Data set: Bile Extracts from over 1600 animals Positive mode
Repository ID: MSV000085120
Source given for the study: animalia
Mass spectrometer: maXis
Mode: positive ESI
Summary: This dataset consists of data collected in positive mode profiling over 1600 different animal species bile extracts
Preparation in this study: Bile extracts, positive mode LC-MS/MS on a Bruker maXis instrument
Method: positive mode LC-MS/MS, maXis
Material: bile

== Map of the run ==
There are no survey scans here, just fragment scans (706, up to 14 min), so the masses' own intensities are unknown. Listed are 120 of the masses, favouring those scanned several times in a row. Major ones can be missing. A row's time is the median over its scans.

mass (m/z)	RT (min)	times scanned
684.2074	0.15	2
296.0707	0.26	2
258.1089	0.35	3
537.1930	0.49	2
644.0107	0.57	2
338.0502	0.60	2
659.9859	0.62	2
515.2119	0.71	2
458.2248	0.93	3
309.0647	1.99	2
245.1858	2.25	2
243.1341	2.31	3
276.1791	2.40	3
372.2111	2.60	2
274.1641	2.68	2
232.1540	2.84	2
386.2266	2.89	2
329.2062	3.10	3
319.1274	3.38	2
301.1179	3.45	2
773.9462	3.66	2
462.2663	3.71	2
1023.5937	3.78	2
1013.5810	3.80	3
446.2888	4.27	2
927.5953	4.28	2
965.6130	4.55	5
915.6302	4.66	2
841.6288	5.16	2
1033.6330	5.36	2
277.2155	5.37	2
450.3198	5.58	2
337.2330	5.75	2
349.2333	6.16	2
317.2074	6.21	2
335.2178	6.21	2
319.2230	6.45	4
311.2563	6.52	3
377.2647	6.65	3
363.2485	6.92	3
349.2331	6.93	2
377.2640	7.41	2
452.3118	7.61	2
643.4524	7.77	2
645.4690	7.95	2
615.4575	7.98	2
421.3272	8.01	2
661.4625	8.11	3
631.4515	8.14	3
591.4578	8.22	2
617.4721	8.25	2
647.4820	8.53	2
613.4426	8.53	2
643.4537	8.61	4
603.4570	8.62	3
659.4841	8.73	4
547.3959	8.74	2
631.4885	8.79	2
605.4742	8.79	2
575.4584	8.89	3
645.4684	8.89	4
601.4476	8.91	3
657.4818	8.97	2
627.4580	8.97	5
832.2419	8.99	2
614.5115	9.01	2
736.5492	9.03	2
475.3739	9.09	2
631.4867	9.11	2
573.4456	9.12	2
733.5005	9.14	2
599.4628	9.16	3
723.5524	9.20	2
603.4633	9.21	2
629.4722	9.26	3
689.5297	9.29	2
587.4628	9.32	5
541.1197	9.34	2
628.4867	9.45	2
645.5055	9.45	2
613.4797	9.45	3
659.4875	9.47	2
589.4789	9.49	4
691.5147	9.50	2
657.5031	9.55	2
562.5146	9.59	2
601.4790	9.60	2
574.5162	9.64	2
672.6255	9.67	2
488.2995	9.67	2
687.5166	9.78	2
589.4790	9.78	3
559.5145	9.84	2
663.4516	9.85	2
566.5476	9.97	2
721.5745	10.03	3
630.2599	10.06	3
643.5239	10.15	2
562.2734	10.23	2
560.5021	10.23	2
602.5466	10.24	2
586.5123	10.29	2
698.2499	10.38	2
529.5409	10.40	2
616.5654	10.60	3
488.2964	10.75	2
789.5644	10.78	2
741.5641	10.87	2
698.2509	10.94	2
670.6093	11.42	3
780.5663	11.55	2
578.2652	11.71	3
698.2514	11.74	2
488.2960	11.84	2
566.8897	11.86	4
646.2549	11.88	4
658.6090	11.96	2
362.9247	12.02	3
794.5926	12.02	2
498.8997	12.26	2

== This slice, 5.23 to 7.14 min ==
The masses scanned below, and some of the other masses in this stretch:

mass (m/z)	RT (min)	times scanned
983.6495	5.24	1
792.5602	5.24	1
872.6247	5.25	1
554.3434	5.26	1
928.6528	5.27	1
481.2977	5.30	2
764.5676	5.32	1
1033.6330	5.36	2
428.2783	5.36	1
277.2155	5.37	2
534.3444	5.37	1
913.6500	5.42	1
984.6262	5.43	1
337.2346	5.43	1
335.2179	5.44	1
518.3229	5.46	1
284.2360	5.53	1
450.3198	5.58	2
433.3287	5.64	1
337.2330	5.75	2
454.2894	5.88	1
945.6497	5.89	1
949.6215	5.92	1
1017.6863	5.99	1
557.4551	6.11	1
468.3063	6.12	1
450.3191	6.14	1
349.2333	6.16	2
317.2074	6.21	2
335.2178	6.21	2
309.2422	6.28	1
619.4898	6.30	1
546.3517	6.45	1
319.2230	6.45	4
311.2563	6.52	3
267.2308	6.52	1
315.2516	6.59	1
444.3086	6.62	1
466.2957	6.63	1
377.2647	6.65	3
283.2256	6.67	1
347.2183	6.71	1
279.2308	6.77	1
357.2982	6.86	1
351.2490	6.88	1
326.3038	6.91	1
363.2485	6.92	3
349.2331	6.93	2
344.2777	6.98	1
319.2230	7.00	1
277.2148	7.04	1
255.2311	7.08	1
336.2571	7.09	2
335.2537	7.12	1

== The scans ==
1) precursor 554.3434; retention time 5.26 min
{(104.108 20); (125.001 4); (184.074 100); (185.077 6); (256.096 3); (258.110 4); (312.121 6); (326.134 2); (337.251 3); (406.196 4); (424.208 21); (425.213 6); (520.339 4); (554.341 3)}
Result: C26H53NO9P+; most likely C26H52NO9P as [M+H]+. No structure assigned. Likely class: Glycerophospholipids. This scan alone may not settle the call.
Annotated peaks:
  104.108 = C5H14NO+
  184.074 = C5H15NO4P+
  312.121 = C11H23NO7P+
  424.208 = C18H35NO8P+ (C8H18O lost)
  554.341 = C26H53NO9P+ precursor
Ranked candidates for C26H52NO9P [M+H]+:
  8% CC(=O)OC(COCCCCCCCCCCCCCCCC(=O)O)COP(=O)([O-])OCC[N+](C)(C)C
  92% something else

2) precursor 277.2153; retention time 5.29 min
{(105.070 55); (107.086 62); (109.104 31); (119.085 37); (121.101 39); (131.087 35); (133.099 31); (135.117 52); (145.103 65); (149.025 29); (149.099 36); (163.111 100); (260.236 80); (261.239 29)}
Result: Fragments with one fitting formula: 135.117 C10H15+, 121.101 C9H13+, 119.085 C9H11+, 107.086 C8H11+, 105.070 C8H9+. Formula: undetermined. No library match.

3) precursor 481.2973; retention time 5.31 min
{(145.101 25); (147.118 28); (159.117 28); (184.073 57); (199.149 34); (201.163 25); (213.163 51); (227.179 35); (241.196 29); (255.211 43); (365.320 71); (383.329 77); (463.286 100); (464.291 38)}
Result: Formula only (level 4): ion C27H45O5S+; adduct uncertain.
Annotated peaks:
  145.101 = C11H13+
  147.118 = C11H15+
  159.117 = C12H15+
  199.149 = C15H19+
  201.163 = C15H21+
  213.163 = C16H21+
  227.179 = C17H23+
  241.196 = C18H25+
  255.211 = C19H27+
  383.329 = C27H43O+ (H2O4S lost)
  463.286 = C27H43O4S+ (H2O lost)

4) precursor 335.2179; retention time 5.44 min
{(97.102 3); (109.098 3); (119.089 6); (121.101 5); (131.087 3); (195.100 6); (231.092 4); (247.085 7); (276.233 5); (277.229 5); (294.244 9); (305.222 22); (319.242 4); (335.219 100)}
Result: Best ion formula, uncertain: C20H31O4+. This scan alone may not settle the call.

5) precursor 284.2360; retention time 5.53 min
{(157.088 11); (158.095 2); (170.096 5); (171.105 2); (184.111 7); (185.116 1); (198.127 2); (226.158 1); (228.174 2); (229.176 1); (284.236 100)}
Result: C20H30N+; most likely C20H29N as [M+H]+. No structure assigned. Likely class: Quinolines and derivatives.
Annotated peaks:
  170.096 = C12H12N+ (C8H18 lost)
  184.111 = C13H14N+ (C7H16 lost)
  198.127 = C14H16N+ (C6H14 lost)
  226.158 = C16H20N+ (C4H10 lost)
  228.174 = C16H22N+ (C4H8 lost)
  284.236 = C20H30N+ precursor

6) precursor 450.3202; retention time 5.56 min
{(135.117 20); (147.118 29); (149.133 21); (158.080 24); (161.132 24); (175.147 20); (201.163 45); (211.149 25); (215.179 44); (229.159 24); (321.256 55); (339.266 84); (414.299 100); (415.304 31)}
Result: Likely Glycoursodeoxycholic acid, CC(CCC(=O)NCC(=O)O)C1CCC2C3C(O)CC4CC(O)CCC4(C)C3CCC12C (C26H43NO5, [M+H]+). Likely class: Steroids and steroid derivatives.
Annotated peaks:
  135.117 = C10H15+
  147.118 = C11H15+
  149.133 = C11H17+
  158.080 = C7H12NO3+ (piece *C(C)CCC(=O)NCC(=O)O)
  161.132 = C12H17+
  175.147 = C13H19+
  201.163 = C15H21+
  211.149 = C16H19+
  215.179 = C16H23+
  229.159 = C16H21O+
  321.256 = C24H33+
  339.266 = C24H35O+
  414.299 = C26H40NO3+ (2 H2O lost)
Ranked candidates for C26H43NO5 [M+H]+:
  82% Glycoursodeoxycholic acid, CC(CCC(=O)NCC(=O)O)C1CCC2C3C(O)CC4CC(O)CCC4(C)C3CCC12C
  3% glycodeoxycholic acid, CC(CCC(=O)NCC(=O)O)C1CCC2C3CCC4CC(O)CCC4(C)C3CC(O)C12C
  15% something else

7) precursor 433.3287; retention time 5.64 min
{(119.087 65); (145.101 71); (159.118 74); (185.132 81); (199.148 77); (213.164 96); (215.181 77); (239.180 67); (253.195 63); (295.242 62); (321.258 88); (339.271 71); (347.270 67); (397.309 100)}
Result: The ion is C27H45O4+. Likely class: Steroids and steroid derivatives.
Annotated peaks:
  119.087 = C9H11+
  145.101 = C11H13+
  159.118 = C12H15+
  185.132 = C14H17+
  199.148 = C15H19+
  213.164 = C16H21+
  215.181 = C16H23+
  321.258 = C24H33+
  339.271 = C24H35O+
  397.309 = C27H41O2+ (2 H2O lost)

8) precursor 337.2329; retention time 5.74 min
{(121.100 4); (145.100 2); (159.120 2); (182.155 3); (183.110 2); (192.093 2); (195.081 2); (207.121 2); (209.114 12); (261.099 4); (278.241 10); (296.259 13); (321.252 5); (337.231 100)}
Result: Formula: undetermined. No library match.

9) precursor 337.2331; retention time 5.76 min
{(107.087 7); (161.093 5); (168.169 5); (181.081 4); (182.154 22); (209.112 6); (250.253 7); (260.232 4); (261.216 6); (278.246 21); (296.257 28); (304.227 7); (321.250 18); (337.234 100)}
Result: Formula: undetermined. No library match.

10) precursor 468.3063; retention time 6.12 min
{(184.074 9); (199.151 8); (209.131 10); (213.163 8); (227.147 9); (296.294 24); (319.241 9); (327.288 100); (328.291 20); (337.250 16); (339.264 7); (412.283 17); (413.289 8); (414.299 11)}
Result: The ion is C22H47NO7P+. Likely class: Glycerophospholipids.
Annotated peaks:
  184.074 = C5H15NO4P+
  213.163 = C16H21+
  296.294 = C19H38NO+ (C3H9O6P lost)
  319.241 = C17H36O3P+ (C5H11NO4 lost)
  327.288 = C20H39O3+ (C2H8NO4P lost)
  337.250 = C17H38O4P+ (C5H9NO3 lost)
  339.264 = C17H40O4P+ (C5H7NO3 lost)
  412.283 = C19H43NO6P+ (C3H4O lost)
  414.299 = C19H45NO6P+ (C3H2O lost)

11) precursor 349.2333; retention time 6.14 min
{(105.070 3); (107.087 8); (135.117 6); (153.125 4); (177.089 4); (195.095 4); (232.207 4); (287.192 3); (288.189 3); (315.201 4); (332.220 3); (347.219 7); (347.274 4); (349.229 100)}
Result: Fragments with one fitting formula: 135.117 C10H15+, 107.087 C8H11+, 105.070 C8H9+. Formula: undetermined. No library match.

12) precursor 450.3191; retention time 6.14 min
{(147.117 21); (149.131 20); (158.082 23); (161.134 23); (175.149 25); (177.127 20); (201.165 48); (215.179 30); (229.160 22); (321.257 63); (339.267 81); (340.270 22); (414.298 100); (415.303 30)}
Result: Likely Glycoursodeoxycholic acid, CC(CCC(=O)NCC(=O)O)C1CCC2C3C(O)CC4CC(O)CCC4(C)C3CCC12C (C26H43NO5, [M+H]+). Likely class: Steroids and steroid derivatives.
Annotated peaks:
  147.117 = C11H15+
  149.131 = C11H17+
  158.082 = C7H12NO3+ (piece *C(C)CCC(=O)NCC(=O)O)
  175.149 = C13H19+
  177.127 = C12H17O+
  201.165 = C15H21+
  215.179 = C16H23+
  229.160 = C16H21O+
  321.257 = C24H33+
  339.267 = C24H35O+
  414.298 = C26H40NO3+ (2 H2O lost)
Ranked candidates for C26H43NO5 [M+H]+:
  82% Glycoursodeoxycholic acid, CC(CCC(=O)NCC(=O)O)C1CCC2C3C(O)CC4CC(O)CCC4(C)C3CCC12C
  3% glycodeoxycholic acid, CC(CCC(=O)NCC(=O)O)C1CCC2C3CCC4CC(O)CCC4(C)C3CC(O)C12C
  15% something else

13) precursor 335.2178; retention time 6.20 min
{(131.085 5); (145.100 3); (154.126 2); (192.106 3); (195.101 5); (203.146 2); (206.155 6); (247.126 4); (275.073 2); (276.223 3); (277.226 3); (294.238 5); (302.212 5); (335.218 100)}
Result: Best ion formula, uncertain: C18H32NaO4+. The call may need more than this one scan.

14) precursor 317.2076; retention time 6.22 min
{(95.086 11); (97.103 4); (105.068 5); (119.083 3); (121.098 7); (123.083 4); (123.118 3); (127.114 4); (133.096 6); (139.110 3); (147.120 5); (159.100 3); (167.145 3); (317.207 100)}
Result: The ion is C18H30NaO3+. This ion alone may not settle the call.

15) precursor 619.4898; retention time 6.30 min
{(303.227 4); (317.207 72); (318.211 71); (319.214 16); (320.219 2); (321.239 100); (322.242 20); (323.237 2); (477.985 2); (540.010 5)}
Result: The ion is C36H68NaO6+.
Annotated peaks:
  303.227 = C18H32NaO2+
  317.207 = C18H30NaO3+
  321.239 = C18H34NaO3+

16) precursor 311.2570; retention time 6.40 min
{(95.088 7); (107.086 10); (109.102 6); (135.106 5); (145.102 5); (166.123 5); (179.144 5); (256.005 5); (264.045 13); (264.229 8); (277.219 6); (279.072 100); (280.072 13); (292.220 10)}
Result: Best ion formula, uncertain: C19H35O3+. This scan alone may not settle the call. Some main peaks are unassigned, so the spectrum may be mixed.

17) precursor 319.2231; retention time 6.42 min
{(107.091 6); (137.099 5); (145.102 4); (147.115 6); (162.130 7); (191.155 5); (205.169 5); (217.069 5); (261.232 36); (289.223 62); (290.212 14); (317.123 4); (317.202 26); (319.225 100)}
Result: Best ion formula, uncertain: C20H31O3+. This scan alone may not settle the call. Some main peaks are unassigned, so the spectrum may be mixed.

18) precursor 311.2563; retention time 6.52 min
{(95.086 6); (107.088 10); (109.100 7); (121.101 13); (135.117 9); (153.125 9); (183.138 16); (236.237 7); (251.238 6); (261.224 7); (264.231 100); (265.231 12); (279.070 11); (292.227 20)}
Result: Best ion formula, uncertain: C19H35O3+. Some main peaks are unassigned, so the spectrum may be mixed.

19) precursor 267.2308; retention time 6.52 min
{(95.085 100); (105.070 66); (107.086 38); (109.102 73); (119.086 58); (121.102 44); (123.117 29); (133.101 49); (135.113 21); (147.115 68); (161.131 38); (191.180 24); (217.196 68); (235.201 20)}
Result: Best ion formula, uncertain: C17H31O2+.
Annotated peaks:
  95.085 = C7H11+ (C10H20O2 lost)
  105.070 = C8H9+
  107.086 = C8H11+ (C9H20O2 lost)
  109.102 = C8H13+ (C9H18O2 lost)
  119.086 = C9H11+
  121.102 = C9H13+ (C8H18O2 lost)
  123.117 = C9H15+ (C8H16O2 lost)
  133.101 = C10H13+
  191.180 = C14H23+ (C3H8O2 lost)
  217.196 = C16H25+

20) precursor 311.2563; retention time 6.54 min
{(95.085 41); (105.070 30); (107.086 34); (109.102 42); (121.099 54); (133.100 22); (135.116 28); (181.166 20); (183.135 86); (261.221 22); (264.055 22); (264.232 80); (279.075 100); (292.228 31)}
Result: Best ion formula, uncertain: C19H35O3+. Some main peaks are unassigned, so the spectrum may be mixed.

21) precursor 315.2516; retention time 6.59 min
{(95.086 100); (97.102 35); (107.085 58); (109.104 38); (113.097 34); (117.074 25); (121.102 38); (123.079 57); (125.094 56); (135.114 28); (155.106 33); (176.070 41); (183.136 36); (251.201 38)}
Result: The ion is C18H35O4+.
Annotated peaks:
  95.086 = C7H11+
  97.102 = C7H13+
  107.085 = C8H11+
  113.097 = C7H13O+
  121.102 = C9H13+
  123.079 = C8H11O+
  155.106 = C9H15O2+ (C9H20O2 lost)
  251.201 = C16H27O2+

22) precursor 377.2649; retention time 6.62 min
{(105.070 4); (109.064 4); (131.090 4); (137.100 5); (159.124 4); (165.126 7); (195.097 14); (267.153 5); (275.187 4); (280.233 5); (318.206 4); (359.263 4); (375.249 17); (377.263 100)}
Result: Formula: undetermined. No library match.

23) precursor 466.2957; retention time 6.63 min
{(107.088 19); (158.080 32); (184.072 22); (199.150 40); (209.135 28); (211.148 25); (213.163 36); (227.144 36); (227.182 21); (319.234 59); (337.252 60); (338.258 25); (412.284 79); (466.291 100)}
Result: Tentative formulas, best first: C26H44NO4S+, score 0.59. Under C26H44NO4S+: assigned ions: 412.284 C26H38NO3+, 337.252 C24H33O+, 227.182 C14H27S+, 227.144 C16H19O+, 213.163 C16H21+, 211.148 C16H19+, 209.135 C13H21S+, 199.150 C12H23S+, 158.080 C7H12NO3+. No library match.

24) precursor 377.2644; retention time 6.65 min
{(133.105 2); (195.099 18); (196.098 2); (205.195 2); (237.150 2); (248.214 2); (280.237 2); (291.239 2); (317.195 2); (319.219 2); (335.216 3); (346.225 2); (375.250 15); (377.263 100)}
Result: Precursor loses CH5N to 346.225. Formula: undetermined. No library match.

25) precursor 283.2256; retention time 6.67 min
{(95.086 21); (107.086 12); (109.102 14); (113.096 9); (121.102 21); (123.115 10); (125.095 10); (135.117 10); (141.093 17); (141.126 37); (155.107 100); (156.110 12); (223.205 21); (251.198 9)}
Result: Best ion formula, uncertain: C17H31O3+.
Annotated peaks:
  95.086 = C7H11+ (C10H20O3 lost)
  107.086 = C8H11+ (C9H20O3 lost)
  109.102 = C8H13+ (C9H18O3 lost)
  113.096 = C7H13O+ (C10H18O2 lost)
  121.102 = C9H13+ (C8H18O3 lost)
  125.095 = C8H13O+ (C9H18O2 lost)
  135.117 = C10H15+ (C7H16O3 lost)
  141.126 = C9H17O+ (C8H14O2 lost)
  155.107 = C9H15O2+ (C8H16O lost)
  223.205 = C15H27O+ (C2H4O2 lost)
  251.198 = C16H27O2+ (CH4O lost)

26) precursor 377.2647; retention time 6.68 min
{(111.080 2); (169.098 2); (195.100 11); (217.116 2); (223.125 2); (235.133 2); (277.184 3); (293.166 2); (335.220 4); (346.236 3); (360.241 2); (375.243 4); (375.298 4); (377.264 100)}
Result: Precursor loses NH3 to 360.241, C3H6 to 335.220. Formula: undetermined. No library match.

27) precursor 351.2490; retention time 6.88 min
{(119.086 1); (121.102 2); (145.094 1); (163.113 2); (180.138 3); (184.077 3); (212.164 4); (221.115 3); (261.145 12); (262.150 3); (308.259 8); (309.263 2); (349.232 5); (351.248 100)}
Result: Fragments with one fitting formula: 121.102 C9H13+, 119.086 C9H11+. Formula: undetermined. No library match.

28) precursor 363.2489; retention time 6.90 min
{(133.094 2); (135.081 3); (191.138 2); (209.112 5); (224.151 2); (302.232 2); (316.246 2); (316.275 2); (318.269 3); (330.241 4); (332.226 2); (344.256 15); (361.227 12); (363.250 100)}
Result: Best ion formula, uncertain: C20H36NaO4+. This scan alone may not settle the call.

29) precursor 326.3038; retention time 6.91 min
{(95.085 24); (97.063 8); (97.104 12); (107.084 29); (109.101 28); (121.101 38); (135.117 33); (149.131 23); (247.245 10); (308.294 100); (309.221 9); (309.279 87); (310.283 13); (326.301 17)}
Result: Probably NAE 18:1, C20H39NO2, as [M+H]+.
Annotated peaks:
  95.085 = C7H11+
  107.084 = C8H11+
  109.101 = C8H13+
  121.101 = C9H13+
  135.117 = C10H15+
  308.294 = C20H38NO+ (H2O lost)
  309.279 = C20H37O2+ (NH3 lost)

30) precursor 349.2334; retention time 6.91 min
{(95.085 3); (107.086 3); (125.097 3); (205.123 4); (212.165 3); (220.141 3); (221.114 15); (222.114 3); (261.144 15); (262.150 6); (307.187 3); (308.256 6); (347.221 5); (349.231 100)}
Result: Precursor loses C3H6 to 307.187. Fragments with one fitting formula: 125.097 C8H13O+, 107.086 C8H11+. Formula: undetermined. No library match.

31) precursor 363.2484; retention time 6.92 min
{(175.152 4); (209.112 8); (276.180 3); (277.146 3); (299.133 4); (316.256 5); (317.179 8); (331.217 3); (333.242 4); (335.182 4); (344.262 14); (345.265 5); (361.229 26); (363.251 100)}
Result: Best ion formula, uncertain: C20H36NaO4+. This scan alone may not settle the call.

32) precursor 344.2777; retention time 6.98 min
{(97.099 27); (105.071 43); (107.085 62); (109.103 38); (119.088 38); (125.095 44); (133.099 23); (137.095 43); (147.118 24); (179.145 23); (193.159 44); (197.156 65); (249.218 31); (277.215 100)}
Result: Best ion formula, uncertain: C19H38NO4+.

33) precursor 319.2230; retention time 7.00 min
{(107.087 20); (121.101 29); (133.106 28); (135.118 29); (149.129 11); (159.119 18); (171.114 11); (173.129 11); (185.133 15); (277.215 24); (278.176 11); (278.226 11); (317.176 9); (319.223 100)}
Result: Precursor loses C2H2O to 277.215. Fragments with one fitting formula: 121.101 C9H13+, 107.087 C8H11+. Formula: undetermined. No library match.

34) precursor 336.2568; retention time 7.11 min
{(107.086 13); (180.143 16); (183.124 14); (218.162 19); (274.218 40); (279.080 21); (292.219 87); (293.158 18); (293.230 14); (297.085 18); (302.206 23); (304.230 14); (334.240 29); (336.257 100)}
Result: Fragments with one fitting formula: 107.086 C8H11+. Formula: undetermined. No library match.

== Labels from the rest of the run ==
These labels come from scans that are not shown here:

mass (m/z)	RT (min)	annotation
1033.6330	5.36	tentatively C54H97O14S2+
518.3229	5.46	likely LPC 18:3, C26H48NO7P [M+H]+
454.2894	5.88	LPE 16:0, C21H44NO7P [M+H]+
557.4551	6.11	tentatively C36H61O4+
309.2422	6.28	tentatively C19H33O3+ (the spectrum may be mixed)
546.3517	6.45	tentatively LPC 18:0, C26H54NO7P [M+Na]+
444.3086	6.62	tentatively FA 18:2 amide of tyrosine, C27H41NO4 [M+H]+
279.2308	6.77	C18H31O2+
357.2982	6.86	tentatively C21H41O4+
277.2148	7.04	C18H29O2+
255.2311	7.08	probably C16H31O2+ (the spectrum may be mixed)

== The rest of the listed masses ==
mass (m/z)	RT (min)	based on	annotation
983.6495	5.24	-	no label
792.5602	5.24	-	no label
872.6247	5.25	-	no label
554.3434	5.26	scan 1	probably C26H52NO9P [M+H]+
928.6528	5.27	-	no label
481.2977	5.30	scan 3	C27H45O5S+
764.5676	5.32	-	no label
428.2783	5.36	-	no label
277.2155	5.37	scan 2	no label
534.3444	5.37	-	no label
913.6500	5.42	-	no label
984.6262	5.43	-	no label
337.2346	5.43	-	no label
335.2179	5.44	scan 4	tentatively C20H31O4+
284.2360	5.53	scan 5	probably C20H29N [M+H]+
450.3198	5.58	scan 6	likely Glycoursodeoxycholic acid, C26H43NO5 [M+H]+
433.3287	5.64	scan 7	C27H45O4+
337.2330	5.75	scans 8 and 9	no label
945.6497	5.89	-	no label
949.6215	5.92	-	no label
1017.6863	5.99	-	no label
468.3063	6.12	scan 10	C22H47NO7P+
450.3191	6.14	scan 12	likely Glycoursodeoxycholic acid, C26H43NO5 [M+H]+
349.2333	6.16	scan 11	no label
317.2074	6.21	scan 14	probably C18H30NaO3+
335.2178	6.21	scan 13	tentatively C18H32NaO4+
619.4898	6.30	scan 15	C36H68NaO6+
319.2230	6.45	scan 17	tentatively C20H31O3+ (the spectrum may be mixed)
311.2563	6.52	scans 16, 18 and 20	tentatively C19H35O3+ (the spectrum may be mixed)
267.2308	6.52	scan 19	tentatively C17H31O2+
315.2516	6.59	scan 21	C18H35O4+
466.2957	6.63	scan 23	no label
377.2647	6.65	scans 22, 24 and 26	no label
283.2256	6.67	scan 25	tentatively C17H31O3+
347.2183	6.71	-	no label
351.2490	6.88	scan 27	no label
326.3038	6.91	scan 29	likely NAE 18:1, C20H39NO2 [M+H]+
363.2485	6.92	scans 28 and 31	tentatively C20H36NaO4+
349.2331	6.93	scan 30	no label
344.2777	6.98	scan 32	tentatively C19H38NO4+
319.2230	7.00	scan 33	no label
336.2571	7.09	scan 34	no label
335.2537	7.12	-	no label